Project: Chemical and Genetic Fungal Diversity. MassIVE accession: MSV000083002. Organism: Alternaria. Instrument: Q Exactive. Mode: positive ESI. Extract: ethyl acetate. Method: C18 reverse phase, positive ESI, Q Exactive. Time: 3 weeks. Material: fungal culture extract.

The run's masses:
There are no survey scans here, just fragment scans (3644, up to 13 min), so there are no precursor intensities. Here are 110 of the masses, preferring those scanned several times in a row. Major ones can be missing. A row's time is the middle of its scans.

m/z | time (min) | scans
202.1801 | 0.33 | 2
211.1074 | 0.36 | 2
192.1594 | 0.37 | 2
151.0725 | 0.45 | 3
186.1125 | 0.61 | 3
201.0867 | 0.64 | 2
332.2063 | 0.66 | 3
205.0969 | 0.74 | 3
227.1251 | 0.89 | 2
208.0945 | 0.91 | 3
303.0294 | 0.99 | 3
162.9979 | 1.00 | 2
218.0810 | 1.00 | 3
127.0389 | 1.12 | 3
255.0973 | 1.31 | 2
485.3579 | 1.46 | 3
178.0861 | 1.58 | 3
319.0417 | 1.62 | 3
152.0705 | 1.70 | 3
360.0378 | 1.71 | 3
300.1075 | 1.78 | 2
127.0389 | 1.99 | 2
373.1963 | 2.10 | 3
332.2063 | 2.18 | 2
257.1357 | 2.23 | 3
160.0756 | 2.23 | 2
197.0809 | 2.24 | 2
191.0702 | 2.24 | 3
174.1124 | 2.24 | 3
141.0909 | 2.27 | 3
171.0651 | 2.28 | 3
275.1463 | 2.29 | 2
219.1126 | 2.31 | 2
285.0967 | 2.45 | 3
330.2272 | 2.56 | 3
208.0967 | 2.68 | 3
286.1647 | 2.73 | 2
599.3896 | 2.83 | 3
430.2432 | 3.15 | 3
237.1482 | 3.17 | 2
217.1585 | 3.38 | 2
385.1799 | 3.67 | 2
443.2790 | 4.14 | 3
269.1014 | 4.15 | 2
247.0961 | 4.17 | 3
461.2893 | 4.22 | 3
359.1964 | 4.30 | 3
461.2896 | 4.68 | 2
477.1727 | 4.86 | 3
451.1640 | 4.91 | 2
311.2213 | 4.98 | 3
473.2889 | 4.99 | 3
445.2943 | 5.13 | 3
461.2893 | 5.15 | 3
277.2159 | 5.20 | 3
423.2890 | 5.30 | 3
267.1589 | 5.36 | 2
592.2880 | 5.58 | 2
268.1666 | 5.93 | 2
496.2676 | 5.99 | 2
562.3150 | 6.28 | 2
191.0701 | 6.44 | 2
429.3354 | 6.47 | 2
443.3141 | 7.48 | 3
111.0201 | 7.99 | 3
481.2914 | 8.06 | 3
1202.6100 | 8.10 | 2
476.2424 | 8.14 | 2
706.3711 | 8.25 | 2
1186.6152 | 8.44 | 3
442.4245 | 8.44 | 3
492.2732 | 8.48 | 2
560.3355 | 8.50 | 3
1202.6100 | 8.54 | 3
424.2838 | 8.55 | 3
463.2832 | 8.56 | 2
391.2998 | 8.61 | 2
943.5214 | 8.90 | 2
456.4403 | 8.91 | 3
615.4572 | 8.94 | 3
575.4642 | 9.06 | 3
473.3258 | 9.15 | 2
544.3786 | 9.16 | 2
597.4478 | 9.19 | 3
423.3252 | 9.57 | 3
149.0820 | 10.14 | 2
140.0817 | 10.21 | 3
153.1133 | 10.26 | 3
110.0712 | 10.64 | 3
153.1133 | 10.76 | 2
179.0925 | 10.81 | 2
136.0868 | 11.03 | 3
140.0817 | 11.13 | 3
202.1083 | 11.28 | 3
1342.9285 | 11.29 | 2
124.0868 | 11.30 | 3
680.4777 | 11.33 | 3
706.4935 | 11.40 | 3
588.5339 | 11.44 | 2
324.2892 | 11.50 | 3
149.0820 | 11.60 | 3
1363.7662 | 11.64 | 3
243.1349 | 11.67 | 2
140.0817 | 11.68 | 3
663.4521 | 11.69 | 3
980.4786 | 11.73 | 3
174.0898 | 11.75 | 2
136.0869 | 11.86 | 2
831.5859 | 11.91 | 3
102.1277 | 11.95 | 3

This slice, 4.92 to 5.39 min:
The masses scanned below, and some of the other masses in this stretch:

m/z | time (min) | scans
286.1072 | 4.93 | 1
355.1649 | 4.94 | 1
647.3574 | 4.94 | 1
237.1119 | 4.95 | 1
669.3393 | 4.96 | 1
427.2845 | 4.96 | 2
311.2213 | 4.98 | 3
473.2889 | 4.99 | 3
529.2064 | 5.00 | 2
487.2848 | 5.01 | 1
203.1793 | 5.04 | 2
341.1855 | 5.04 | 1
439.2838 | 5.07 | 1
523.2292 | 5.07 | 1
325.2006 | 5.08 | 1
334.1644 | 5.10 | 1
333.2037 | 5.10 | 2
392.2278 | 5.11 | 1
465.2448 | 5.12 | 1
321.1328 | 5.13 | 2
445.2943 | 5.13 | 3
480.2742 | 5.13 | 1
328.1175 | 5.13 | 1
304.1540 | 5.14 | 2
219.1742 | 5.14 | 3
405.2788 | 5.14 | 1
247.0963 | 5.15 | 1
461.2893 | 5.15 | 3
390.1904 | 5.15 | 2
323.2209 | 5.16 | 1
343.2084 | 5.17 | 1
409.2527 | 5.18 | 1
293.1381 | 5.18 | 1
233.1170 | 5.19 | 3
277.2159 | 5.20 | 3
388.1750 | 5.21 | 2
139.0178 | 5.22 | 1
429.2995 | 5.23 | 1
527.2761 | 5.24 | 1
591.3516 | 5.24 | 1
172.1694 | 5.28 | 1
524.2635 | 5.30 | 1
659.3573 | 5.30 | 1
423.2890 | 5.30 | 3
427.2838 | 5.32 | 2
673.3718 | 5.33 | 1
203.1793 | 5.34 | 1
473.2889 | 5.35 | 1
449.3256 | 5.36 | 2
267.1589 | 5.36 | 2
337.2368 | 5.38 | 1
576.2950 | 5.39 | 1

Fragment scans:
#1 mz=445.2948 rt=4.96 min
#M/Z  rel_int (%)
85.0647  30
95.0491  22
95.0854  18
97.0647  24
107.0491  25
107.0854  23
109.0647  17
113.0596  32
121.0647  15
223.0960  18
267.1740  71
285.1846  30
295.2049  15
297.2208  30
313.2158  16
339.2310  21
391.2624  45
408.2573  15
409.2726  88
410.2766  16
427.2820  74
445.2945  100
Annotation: C27H41O5+; most likely C27H40O5 as [M+H]+. No structure assigned.
Fragment ions: m/z 85.0647 C5H9O+ | m/z 95.0491 C6H7O+ | m/z 95.0854 C7H11+ | m/z 97.0647 C6H9O+ | m/z 107.0491 C7H7O+ | m/z 107.0854 C8H11+ | m/z 109.0647 C7H9O+ | m/z 113.0596 C6H9O2+ | m/z 121.0647 C8H9O+ | m/z 223.0960 C12H15O4+ | m/z 267.1740 C19H23O+ loss of C8H18O4 | m/z 285.1846 C19H25O2+ loss of C8H16O3 | m/z 295.2049 C21H27O+ loss of C6H14O4 | m/z 297.2208 C21H29O+ loss of C6H12O4 | m/z 313.2158 C21H29O2+ loss of C6H12O3 | m/z 339.2310 C23H31O2+ loss of C4H10O3 | m/z 391.2624 C27H35O2+ loss of 3 H2O | m/z 409.2726 C27H37O3+ loss of 2 H2O | m/z 445.2945 precursor

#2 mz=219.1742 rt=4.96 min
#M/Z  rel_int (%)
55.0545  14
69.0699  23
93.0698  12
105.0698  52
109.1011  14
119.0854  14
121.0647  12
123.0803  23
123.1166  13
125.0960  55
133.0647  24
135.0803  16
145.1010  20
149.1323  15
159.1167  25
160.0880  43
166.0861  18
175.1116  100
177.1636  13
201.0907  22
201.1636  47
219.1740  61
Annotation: The ion is C15H23O+.
Fragment ions: m/z 55.0545 C4H7+ loss of C11H16O | m/z 69.0699 C5H9+ loss of C10H14O | m/z 93.0698 C7H9+ loss of C8H14O | m/z 105.0698 C8H9+ loss of C7H14O | m/z 109.1011 C8H13+ loss of C7H10O | m/z 119.0854 C9H11+ loss of C6H12O | m/z 121.0647 C8H9O+ loss of C7H14 | m/z 123.0803 C8H11O+ loss of C7H12 | m/z 123.1166 C9H15+ loss of C6H8O | m/z 125.0960 C8H13O+ loss of C7H10 | m/z 133.0647 C9H9O+ loss of C6H14 | m/z 135.0803 C9H11O+ loss of C6H12 | m/z 145.1010 C11H13+ loss of C4H10O | m/z 149.1323 C11H17+ loss of C4H6O | m/z 159.1167 C12H15+ loss of C3H8O | m/z 175.1116 C12H15O+ loss of C3H8 | m/z 177.1636 C13H21+ loss of C2H2O | m/z 201.1636 C15H21+ loss of H2O | m/z 219.1740 precursor

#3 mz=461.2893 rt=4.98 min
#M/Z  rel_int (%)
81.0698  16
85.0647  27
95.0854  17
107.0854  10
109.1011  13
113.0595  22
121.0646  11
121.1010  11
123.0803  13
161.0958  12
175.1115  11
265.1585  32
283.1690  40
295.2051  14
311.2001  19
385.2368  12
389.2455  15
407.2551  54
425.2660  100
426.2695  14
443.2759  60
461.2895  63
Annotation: C27H41O6+; most likely C27H40O6 as [M+H]+. No structure assigned.

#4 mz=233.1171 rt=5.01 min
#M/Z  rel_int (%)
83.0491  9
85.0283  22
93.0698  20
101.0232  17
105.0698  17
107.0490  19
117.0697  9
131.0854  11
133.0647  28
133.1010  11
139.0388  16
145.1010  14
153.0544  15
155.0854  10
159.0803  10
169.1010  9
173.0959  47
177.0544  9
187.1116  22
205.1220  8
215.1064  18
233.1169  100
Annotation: The ion is C14H17O3+.
Fragment ions: m/z 83.0491 C5H7O+ loss of C9H10O2 | m/z 85.0283 C4H5O2+ loss of C10H12O | m/z 93.0698 C7H9+ loss of C7H8O3 | m/z 101.0232 C4H5O3+ loss of C10H12 | m/z 105.0698 C8H9+ loss of C6H8O3 | m/z 107.0490 C7H7O+ loss of C7H10O2 | m/z 117.0697 C9H9+ loss of C5H8O3 | m/z 131.0854 C10H11+ loss of C4H6O3 | m/z 133.0647 C9H9O+ loss of C5H8O2 | m/z 133.1010 C10H13+ loss of C4H4O3 | m/z 139.0388 C7H7O3+ loss of C7H10 | m/z 145.1010 C11H13+ loss of C3H4O3 | m/z 153.0544 C8H9O3+ loss of C6H8 | m/z 155.0854 C12H11+ loss of C2H6O3 | m/z 159.0803 C11H11O+ loss of C3H6O2 | m/z 169.1010 C13H13+ loss of CH2O2 + H2O | m/z 173.0959 C12H13O+ loss of C2H4O2 | m/z 177.0544 C10H9O3+ loss of C4H8 | m/z 187.1116 C13H15O+ loss of CH2O2 | m/z 205.1220 C13H17O2+ loss of CO | m/z 215.1064 C14H15O2+ loss of H2O | m/z 233.1169 precursor

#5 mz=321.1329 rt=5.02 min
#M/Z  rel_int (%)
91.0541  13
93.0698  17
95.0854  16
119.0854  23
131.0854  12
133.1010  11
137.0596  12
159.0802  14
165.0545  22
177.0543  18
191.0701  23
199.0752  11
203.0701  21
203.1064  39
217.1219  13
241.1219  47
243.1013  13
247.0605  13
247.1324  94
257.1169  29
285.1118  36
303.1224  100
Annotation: C17H21O6+; most likely C17H20O6 as [M+H]+. No structure assigned.
Fragment ions: m/z 91.0541 C7H7+ | m/z 93.0698 C7H9+ | m/z 95.0854 C7H11+ | m/z 119.0854 C9H11+ | m/z 131.0854 C10H11+ loss of C7H10O6 | m/z 133.1010 C10H13+ loss of C7H8O6 | m/z 137.0596 C8H9O2+ loss of C9H12O4 | m/z 159.0802 C11H11O+ loss of C6H10O5 | m/z 165.0545 C9H9O3+ loss of C8H12O3 | m/z 177.0543 C10H9O3+ loss of C7H12O3 | m/z 191.0701 C11H11O3+ loss of C6H10O3 | m/z 199.0752 C13H11O2+ loss of C4H10O4 | m/z 203.0701 C12H11O3+ loss of C5H10O3 | m/z 203.1064 C13H15O2+ loss of C4H6O4 | m/z 217.1219 C14H17O2+ loss of C3H4O4 | m/z 241.1219 C16H17O2+ loss of CH4O4 | m/z 243.1013 C15H15O3+ loss of C2H6O3 | m/z 247.0605 C13H11O5+ loss of C4H10O | m/z 247.1324 C15H19O3+ loss of C2H2O3 | m/z 257.1169 C16H17O3+ loss of CH2O2 + H2O | m/z 285.1118 C17H17O4+ loss of 2 H2O | m/z 303.1224 C17H19O5+ loss of H2O

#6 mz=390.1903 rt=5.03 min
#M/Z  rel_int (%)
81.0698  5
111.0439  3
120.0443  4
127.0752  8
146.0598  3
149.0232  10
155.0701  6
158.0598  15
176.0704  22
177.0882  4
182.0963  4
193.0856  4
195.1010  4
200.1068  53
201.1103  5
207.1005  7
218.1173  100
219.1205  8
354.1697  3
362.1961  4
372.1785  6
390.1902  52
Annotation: The ion is C21H28NO6+. Class: Benzene and substituted derivatives.
Fragment ions: m/z 81.0698 C6H9+ | m/z 127.0752 C7H11O2+ | m/z 149.0232 C8H5O3+ | m/z 155.0701 C8H11O3+ | m/z 158.0598 C10H8NO+ | m/z 176.0704 C10H10NO2+ | m/z 182.0963 C13H12N+ | m/z 195.1010 C11H15O3+ loss of C10H13NO3 | m/z 200.1068 C13H14NO+ loss of C8H14O5 | m/z 207.1005 C12H15O3+ loss of C9H13NO3 | m/z 218.1173 C13H16NO2+ loss of C8H12O4 | m/z 362.1961 C20H28NO5+ loss of CO | m/z 390.1902 precursor

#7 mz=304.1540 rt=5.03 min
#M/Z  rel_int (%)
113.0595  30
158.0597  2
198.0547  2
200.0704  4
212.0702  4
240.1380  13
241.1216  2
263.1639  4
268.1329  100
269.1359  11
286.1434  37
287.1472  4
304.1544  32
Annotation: The ion is C17H22NO4+.
Fragment ions: m/z 113.0595 C6H9O2+ loss of C11H13NO2 | m/z 240.1380 C16H18NO+ loss of CH2O2 + H2O | m/z 268.1329 C17H18NO2+ loss of 2 H2O | m/z 286.1434 C17H20NO3+ loss of H2O | m/z 304.1544 precursor

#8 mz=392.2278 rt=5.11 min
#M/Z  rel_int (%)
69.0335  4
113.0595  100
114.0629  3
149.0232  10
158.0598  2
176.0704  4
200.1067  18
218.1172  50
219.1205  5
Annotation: Tentatively C=C(C)C(=O)OCCOCCOCCOCCOCCOC(=O)C(=C)C (C18H30O8, [M+NH4]+).
Candidates for C18H30O8 [M+NH4]+, with the chance of each: C=C(C)C(=O)OCCOCCOCCOCCOCCOC(=O)C(=C)C (0.56) | other (0.44)
Fragment ions: m/z 113.0595 C6H9O2+ | m/z 149.0232 C8H5O3+ | m/z 176.0704 C10H10NO2+ | m/z 200.1067 C13H14NO+

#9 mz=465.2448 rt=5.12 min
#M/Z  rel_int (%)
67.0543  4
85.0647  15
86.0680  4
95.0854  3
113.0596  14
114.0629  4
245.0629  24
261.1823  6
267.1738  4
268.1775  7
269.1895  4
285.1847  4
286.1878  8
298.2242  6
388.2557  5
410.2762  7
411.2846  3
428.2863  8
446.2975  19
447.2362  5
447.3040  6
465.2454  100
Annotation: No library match. Formula: undetermined. Small ions: 113.0596 C6H9O2+, 95.0854 C7H11+, 85.0647 C5H9O+, 67.0543 C5H7+.

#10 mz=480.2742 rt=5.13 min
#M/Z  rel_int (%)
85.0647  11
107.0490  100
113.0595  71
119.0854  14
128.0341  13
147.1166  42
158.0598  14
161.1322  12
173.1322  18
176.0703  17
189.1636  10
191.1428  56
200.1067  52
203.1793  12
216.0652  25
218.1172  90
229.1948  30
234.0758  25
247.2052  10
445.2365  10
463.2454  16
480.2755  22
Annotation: C29H38NO5+; most likely C29H37NO5 as [M+H]+. No structure assigned.
Fragment ions: m/z 85.0647 C5H9O+ | m/z 107.0490 C7H7O+ | m/z 113.0595 C6H9O2+ | m/z 119.0854 C9H11+ | m/z 128.0341 C5H6NO3+ | m/z 147.1166 C11H15+ | m/z 158.0598 C10H8NO+ | m/z 161.1322 C12H17+ | m/z 173.1322 C13H17+ | m/z 176.0703 C10H10NO2+ | m/z 189.1636 C14H21+ | m/z 191.1428 C13H19O+ | m/z 200.1067 C13H14NO+ | m/z 203.1793 C15H23+ | m/z 216.0652 C12H10NO3+ | m/z 218.1172 C13H16NO2+ | m/z 229.1948 C17H25+ | m/z 234.0758 C12H12NO4+ | m/z 247.2052 C17H27O+ | m/z 445.2365 C29H33O4+ loss of H2O + NH3 | m/z 480.2755 precursor

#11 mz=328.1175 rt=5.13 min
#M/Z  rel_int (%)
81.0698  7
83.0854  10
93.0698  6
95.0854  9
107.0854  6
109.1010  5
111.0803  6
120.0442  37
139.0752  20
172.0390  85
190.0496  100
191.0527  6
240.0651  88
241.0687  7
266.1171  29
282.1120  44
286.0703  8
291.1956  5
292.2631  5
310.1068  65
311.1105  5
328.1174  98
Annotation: The ion is C18H18NO5+.
Fragment ions: m/z 81.0698 C6H9+ | m/z 83.0854 C6H11+ | m/z 93.0698 C7H9+ | m/z 95.0854 C7H11+ | m/z 107.0854 C8H11+ | m/z 109.1010 C8H13+ | m/z 111.0803 C7H11O+ | m/z 120.0442 C7H6NO+ | m/z 139.0752 C8H11O2+ loss of C10H7NO3 | m/z 172.0390 C10H6NO2+ loss of C8H12O3 | m/z 190.0496 C10H8NO3+ loss of C8H10O2 | m/z 240.0651 C14H10NO3+ loss of C4H8O2 | m/z 266.1171 C17H16NO2+ loss of CH2O3 | m/z 282.1120 C17H16NO3+ loss of CH2O2 | m/z 286.0703 C15H12NO5+ loss of C3H6 | m/z 310.1068 C18H16NO4+ loss of H2O | m/z 328.1174 precursor

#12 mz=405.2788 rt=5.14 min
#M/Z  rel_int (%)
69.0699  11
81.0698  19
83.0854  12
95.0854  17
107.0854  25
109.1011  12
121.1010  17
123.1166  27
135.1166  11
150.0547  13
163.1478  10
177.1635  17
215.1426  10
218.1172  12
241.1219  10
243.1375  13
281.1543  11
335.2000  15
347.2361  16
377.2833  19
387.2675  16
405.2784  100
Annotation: Formula only (level 4): ion C28H37O2+; adduct uncertain.
Fragment ions: m/z 69.0699 C5H9+ | m/z 81.0698 C6H9+ | m/z 83.0854 C6H11+ | m/z 95.0854 C7H11+ | m/z 107.0854 C8H11+ | m/z 109.1011 C8H13+ | m/z 123.1166 C9H15+ | m/z 135.1166 C10H15+ | m/z 163.1478 C12H19+ | m/z 177.1635 C13H21+ | m/z 215.1426 C15H19O+ loss of C13H18O | m/z 241.1219 C16H17O2+ loss of C12H20 | m/z 243.1375 C16H19O2+ loss of C12H18 | m/z 281.1543 C19H21O2+ loss of C9H16 | m/z 335.2000 C23H27O2+ loss of C5H10 | m/z 347.2361 C25H31O+ loss of C3H6O | m/z 377.2833 C27H37O+ loss of CO | m/z 387.2675 C28H35O+ loss of H2O | m/z 405.2784 precursor

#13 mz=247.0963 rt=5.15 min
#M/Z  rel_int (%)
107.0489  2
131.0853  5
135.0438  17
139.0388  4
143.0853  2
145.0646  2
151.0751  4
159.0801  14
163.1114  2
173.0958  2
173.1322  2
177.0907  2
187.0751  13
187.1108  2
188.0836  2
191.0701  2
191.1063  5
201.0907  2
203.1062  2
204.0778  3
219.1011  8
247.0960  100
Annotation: The ion is C14H15O4+.
Fragment ions: m/z 107.0489 C7H7O+ loss of C7H8O3 | m/z 131.0853 C10H11+ loss of C4H4O4 | m/z 135.0438 C8H7O2+ loss of C6H8O2 | m/z 139.0388 C7H7O3+ loss of C7H8O | m/z 143.0853 C11H11+ loss of C3H4O4 | m/z 145.0646 C10H9O+ loss of C4H6O3 | m/z 151.0751 C9H11O2+ loss of C5H4O2 | m/z 159.0801 C11H11O+ loss of C3H4O3 | m/z 163.1114 C11H15O+ loss of C3O3 | m/z 173.0958 C12H13O+ loss of C2H2O3 | m/z 177.0907 C11H13O2+ loss of C3H2O2 | m/z 187.0751 C12H11O2+ loss of C2H4O2 | m/z 188.0836 C12H12O2+• | m/z 191.0701 C11H11O3+ loss of C3H4O | m/z 191.1063 C12H15O2+ loss of C2O2 | m/z 201.0907 C13H13O2+ loss of CH2O2 | m/z 203.1062 C13H15O2+ loss of CO2 | m/z 204.0778 C12H12O3+• | m/z 219.1011 C13H15O3+ loss of CO | m/z 247.0960 precursor

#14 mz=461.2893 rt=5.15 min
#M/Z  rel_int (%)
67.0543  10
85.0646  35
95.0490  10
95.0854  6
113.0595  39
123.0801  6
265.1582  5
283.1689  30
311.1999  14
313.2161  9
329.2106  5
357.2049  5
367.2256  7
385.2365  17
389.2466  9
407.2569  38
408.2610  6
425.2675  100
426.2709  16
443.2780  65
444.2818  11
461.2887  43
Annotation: The ion is C27H41O6+.
Fragment ions: m/z 67.0543 C5H7+ | m/z 85.0646 C5H9O+ | m/z 95.0490 C6H7O+ | m/z 95.0854 C7H11+ | m/z 113.0595 C6H9O2+ | m/z 123.0801 C8H11O+ | m/z 283.1689 C19H23O2+ loss of C8H18O4 | m/z 311.1999 C21H27O2+ loss of C6H14O4 | m/z 313.2161 C21H29O2+ loss of C6H12O4 | m/z 329.2106 C21H29O3+ loss of C6H12O3 | m/z 357.2049 C22H29O4+ loss of C5H12O2 | m/z 367.2256 C24H31O3+ | m/z 385.2365 C24H33O4+ loss of C3H8O2 | m/z 389.2466 C27H33O2+ | m/z 407.2569 C27H35O3+ loss of 3 H2O | m/z 425.2675 C27H37O4+ loss of 2 H2O | m/z 443.2780 C27H39O5+ loss of H2O | m/z 461.2887 precursor

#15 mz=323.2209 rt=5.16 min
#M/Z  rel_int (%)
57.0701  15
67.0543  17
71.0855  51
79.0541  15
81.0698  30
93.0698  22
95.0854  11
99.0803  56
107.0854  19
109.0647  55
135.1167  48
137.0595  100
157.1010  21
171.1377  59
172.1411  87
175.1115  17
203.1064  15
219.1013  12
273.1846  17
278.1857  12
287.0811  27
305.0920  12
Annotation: The ion is C19H31O4+.
Fragment ions: m/z 57.0701 C4H9+ | m/z 67.0543 C5H7+ | m/z 71.0855 C5H11+ | m/z 79.0541 C6H7+ | m/z 81.0698 C6H9+ | m/z 93.0698 C7H9+ | m/z 95.0854 C7H11+ | m/z 99.0803 C6H11O+ | m/z 107.0854 C8H11+ | m/z 109.0647 C7H9O+ | m/z 135.1167 C10H15+ loss of C9H16O4 | m/z 137.0595 C8H9O2+ loss of C11H22O2 | m/z 157.1010 C12H13+ | m/z 171.1377 C10H19O2+ loss of C9H12O2 | m/z 175.1115 C12H15O+ loss of C7H16O3 | m/z 273.1846 C18H25O2+

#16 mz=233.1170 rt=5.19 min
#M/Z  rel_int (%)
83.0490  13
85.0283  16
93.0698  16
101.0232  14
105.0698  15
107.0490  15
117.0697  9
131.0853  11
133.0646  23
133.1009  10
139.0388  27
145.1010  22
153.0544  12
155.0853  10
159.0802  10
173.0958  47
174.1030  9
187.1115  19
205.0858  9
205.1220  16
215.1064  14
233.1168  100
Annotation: The ion is C14H17O3+.
Fragment ions: m/z 83.0490 C5H7O+ loss of C9H10O2 | m/z 85.0283 C4H5O2+ loss of C10H12O | m/z 93.0698 C7H9+ loss of C7H8O3 | m/z 101.0232 C4H5O3+ loss of C10H12 | m/z 105.0698 C8H9+ loss of C6H8O3 | m/z 107.0490 C7H7O+ loss of C7H10O2 | m/z 117.0697 C9H9+ loss of C5H8O3 | m/z 131.0853 C10H11+ loss of C4H6O3 | m/z 133.0646 C9H9O+ loss of C5H8O2 | m/z 133.1009 C10H13+ loss of C4H4O3 | m/z 139.0388 C7H7O3+ loss of C7H10 | m/z 145.1010 C11H13+ loss of C3H4O3 | m/z 153.0544 C8H9O3+ loss of C6H8 | m/z 155.0853 C12H11+ loss of C2H6O3 | m/z 159.0802 C11H11O+ loss of C3H6O2 | m/z 173.0958 C12H13O+ loss of C2H4O2 | m/z 174.1030 C12H14O+• | m/z 187.1115 C13H15O+ loss of CH2O2 | m/z 205.0858 C12H13O3+ loss of C2H4 | m/z 205.1220 C13H17O2+ loss of CO | m/z 215.1064 C14H15O2+ loss of H2O | m/z 233.1168 precursor

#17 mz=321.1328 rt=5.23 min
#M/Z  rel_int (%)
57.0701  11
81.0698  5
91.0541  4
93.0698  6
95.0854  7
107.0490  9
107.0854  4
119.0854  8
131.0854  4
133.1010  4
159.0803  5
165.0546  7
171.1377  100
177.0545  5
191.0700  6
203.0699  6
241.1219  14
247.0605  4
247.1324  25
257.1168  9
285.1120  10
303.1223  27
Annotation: C17H21O6+; most likely C17H20O6 as [M+H]+. No structure assigned.

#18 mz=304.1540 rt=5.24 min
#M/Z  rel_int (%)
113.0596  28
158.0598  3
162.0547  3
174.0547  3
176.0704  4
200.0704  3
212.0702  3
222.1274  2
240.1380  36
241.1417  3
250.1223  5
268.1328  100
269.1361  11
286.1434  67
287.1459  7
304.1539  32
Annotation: The ion is C17H22NO4+.
Fragment ions: m/z 113.0596 C6H9O2+ loss of C11H13NO2 | m/z 176.0704 C10H10NO2+ loss of C7H12O2 | m/z 240.1380 C16H18NO+ loss of CH2O2 + H2O | m/z 250.1223 C17H16NO+ loss of 3 H2O | m/z 268.1328 C17H18NO2+ loss of 2 H2O | m/z 286.1434 C17H20NO3+ loss of H2O | m/z 304.1539 precursor

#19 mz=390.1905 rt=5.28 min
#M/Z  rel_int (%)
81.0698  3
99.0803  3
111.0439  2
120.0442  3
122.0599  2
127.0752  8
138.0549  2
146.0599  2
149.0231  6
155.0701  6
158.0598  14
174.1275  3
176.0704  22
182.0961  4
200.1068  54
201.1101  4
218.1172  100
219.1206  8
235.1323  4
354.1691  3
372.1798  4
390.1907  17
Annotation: The ion is C21H28NO6+. Class: Benzene and substituted derivatives.
Fragment ions: m/z 127.0752 C7H11O2+ | m/z 149.0231 C8H5O3+ | m/z 155.0701 C8H11O3+ | m/z 158.0598 C10H8NO+ | m/z 176.0704 C10H10NO2+ | m/z 182.0961 C13H12N+ | m/z 200.1068 C13H14NO+ loss of C8H14O5 | m/z 218.1172 C13H16NO2+ loss of C8H12O4 | m/z 235.1323 C14H19O3+ loss of C7H9NO3 | m/z 372.1798 C21H26NO5+ loss of H2O | m/z 390.1907 precursor

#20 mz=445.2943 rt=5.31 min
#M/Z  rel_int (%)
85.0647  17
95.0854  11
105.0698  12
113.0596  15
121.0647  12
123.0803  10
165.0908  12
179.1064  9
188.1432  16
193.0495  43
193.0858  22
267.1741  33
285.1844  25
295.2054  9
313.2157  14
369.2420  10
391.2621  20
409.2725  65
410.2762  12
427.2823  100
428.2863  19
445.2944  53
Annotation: The ion is C27H41O5+.
Fragment ions: m/z 85.0647 C5H9O+ | m/z 95.0854 C7H11+ | m/z 105.0698 C8H9+ | m/z 113.0596 C6H9O2+ | m/z 121.0647 C8H9O+ | m/z 123.0803 C8H11O+ | m/z 165.0908 C10H13O2+ | m/z 179.1064 C11H15O2+ | m/z 193.0495 C10H9O4+ | m/z 193.0858 C11H13O3+ | m/z 267.1741 C19H23O+ loss of C8H18O4 | m/z 285.1844 C19H25O2+ loss of C8H16O3 | m/z 295.2054 C21H27O+ loss of C6H14O4 | m/z 313.2157 C21H29O2+ loss of C6H12O3 | m/z 369.2420 C24H33O3+ loss of C3H8O2 | m/z 391.2621 C27H35O2+ loss of 3 H2O | m/z 409.2725 C27H37O3+ loss of 2 H2O | m/z 427.2823 C27H39O4+ loss of H2O | m/z 445.2944 precursor

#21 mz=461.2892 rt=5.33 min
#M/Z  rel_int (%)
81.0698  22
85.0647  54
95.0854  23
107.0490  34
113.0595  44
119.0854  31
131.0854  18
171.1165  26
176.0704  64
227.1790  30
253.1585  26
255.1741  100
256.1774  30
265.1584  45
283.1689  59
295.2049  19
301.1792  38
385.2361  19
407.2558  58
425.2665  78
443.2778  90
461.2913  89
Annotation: The ion is C27H41O6+.
Fragment ions: m/z 81.0698 C6H9+ | m/z 85.0647 C5H9O+ | m/z 95.0854 C7H11+ | m/z 107.0490 C7H7O+ | m/z 113.0595 C6H9O2+ | m/z 119.0854 C9H11+ | m/z 131.0854 C10H11+ | m/z 171.1165 C13H15+ | m/z 227.1790 C17H23+ | m/z 253.1585 C18H21O+ | m/z 255.1741 C18H23O+ | m/z 283.1689 C19H23O2+ loss of C8H18O4 | m/z 295.2049 C21H27O+ loss of C6H14O5 | m/z 301.1792 C19H25O3+ loss of C8H16O3 | m/z 385.2361 C24H33O4+ loss of C3H8O2 | m/z 443.2778 C27H39O5+ loss of H2O | m/z 461.2913 precursor

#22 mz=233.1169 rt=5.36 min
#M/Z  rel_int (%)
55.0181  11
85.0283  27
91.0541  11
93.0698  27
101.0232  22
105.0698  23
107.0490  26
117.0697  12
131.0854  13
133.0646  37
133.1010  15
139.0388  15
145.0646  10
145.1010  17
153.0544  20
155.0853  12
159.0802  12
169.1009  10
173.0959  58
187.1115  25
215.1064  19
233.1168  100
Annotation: The ion is C14H17O3+.
Fragment ions: m/z 55.0181 C3H3O+ loss of C11H14O2 | m/z 85.0283 C4H5O2+ loss of C10H12O | m/z 91.0541 C7H7+ loss of C7H10O3 | m/z 93.0698 C7H9+ loss of C7H8O3 | m/z 101.0232 C4H5O3+ loss of C10H12 | m/z 105.0698 C8H9+ loss of C6H8O3 | m/z 107.0490 C7H7O+ loss of C7H10O2 | m/z 117.0697 C9H9+ loss of C5H8O3 | m/z 131.0854 C10H11+ loss of C4H6O3 | m/z 133.0646 C9H9O+ loss of C5H8O2 | m/z 133.1010 C10H13+ loss of C4H4O3 | m/z 139.0388 C7H7O3+ loss of C7H10 | m/z 145.0646 C10H9O+ loss of C4H8O2 | m/z 145.1010 C11H13+ loss of C3H4O3 | m/z 153.0544 C8H9O3+ loss of C6H8 | m/z 155.0853 C12H11+ loss of C2H6O3 | m/z 159.0802 C11H11O+ loss of C3H6O2 | m/z 169.1009 C13H13+ loss of CH2O2 + H2O | m/z 173.0959 C12H13O+ loss of C2H4O2 | m/z 187.1115 C13H15O+ loss of CH2O2 | m/z 215.1064 C14H15O2+ loss of H2O | m/z 233.1168 precursor

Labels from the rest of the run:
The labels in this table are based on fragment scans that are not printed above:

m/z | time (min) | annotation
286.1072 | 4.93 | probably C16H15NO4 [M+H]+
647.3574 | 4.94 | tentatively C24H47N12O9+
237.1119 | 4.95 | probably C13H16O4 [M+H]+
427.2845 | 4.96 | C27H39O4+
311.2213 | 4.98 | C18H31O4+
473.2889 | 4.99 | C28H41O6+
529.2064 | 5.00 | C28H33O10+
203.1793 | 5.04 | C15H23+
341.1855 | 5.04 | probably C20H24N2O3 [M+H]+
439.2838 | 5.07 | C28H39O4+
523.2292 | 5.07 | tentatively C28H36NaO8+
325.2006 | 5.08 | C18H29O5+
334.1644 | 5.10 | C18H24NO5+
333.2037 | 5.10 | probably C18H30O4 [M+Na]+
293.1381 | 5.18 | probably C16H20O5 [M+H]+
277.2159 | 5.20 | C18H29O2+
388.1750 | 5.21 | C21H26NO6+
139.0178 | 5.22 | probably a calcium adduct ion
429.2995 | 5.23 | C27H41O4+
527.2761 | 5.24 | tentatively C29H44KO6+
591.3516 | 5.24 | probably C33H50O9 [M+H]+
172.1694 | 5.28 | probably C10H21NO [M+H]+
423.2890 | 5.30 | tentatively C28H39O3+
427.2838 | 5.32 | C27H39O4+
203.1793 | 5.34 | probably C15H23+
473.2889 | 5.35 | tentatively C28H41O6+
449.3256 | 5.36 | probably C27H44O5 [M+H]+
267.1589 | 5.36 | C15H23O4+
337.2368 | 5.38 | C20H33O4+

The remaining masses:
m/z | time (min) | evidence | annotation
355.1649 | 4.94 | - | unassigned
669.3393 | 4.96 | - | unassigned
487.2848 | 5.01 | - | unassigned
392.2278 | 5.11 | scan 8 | tentatively C=C(C)C(=O)OCCOCCOCCOCCOCCOC(=O)C(=C)C, C18H30O8 [M+NH4]+, usually a lab contaminant
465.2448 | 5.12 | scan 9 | unassigned
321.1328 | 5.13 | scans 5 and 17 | probably C17H20O6 [M+H]+
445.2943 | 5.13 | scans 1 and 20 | probably C27H40O5 [M+H]+
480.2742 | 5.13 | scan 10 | probably C29H37NO5 [M+H]+
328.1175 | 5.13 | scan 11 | C18H18NO5+
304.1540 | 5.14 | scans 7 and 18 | C17H22NO4+
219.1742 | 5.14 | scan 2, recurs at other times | C15H23O+ (perhaps background, or a peak's tail)
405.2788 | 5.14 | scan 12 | C28H37O2+
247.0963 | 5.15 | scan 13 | C14H15O4+
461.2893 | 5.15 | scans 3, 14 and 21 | probably C27H40O6 [M+H]+
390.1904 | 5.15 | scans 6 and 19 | C21H28NO6+
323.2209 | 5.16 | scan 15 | C19H31O4+
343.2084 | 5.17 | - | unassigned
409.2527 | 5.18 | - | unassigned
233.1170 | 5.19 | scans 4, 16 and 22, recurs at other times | C14H17O3+ (perhaps background, or a peak's tail)
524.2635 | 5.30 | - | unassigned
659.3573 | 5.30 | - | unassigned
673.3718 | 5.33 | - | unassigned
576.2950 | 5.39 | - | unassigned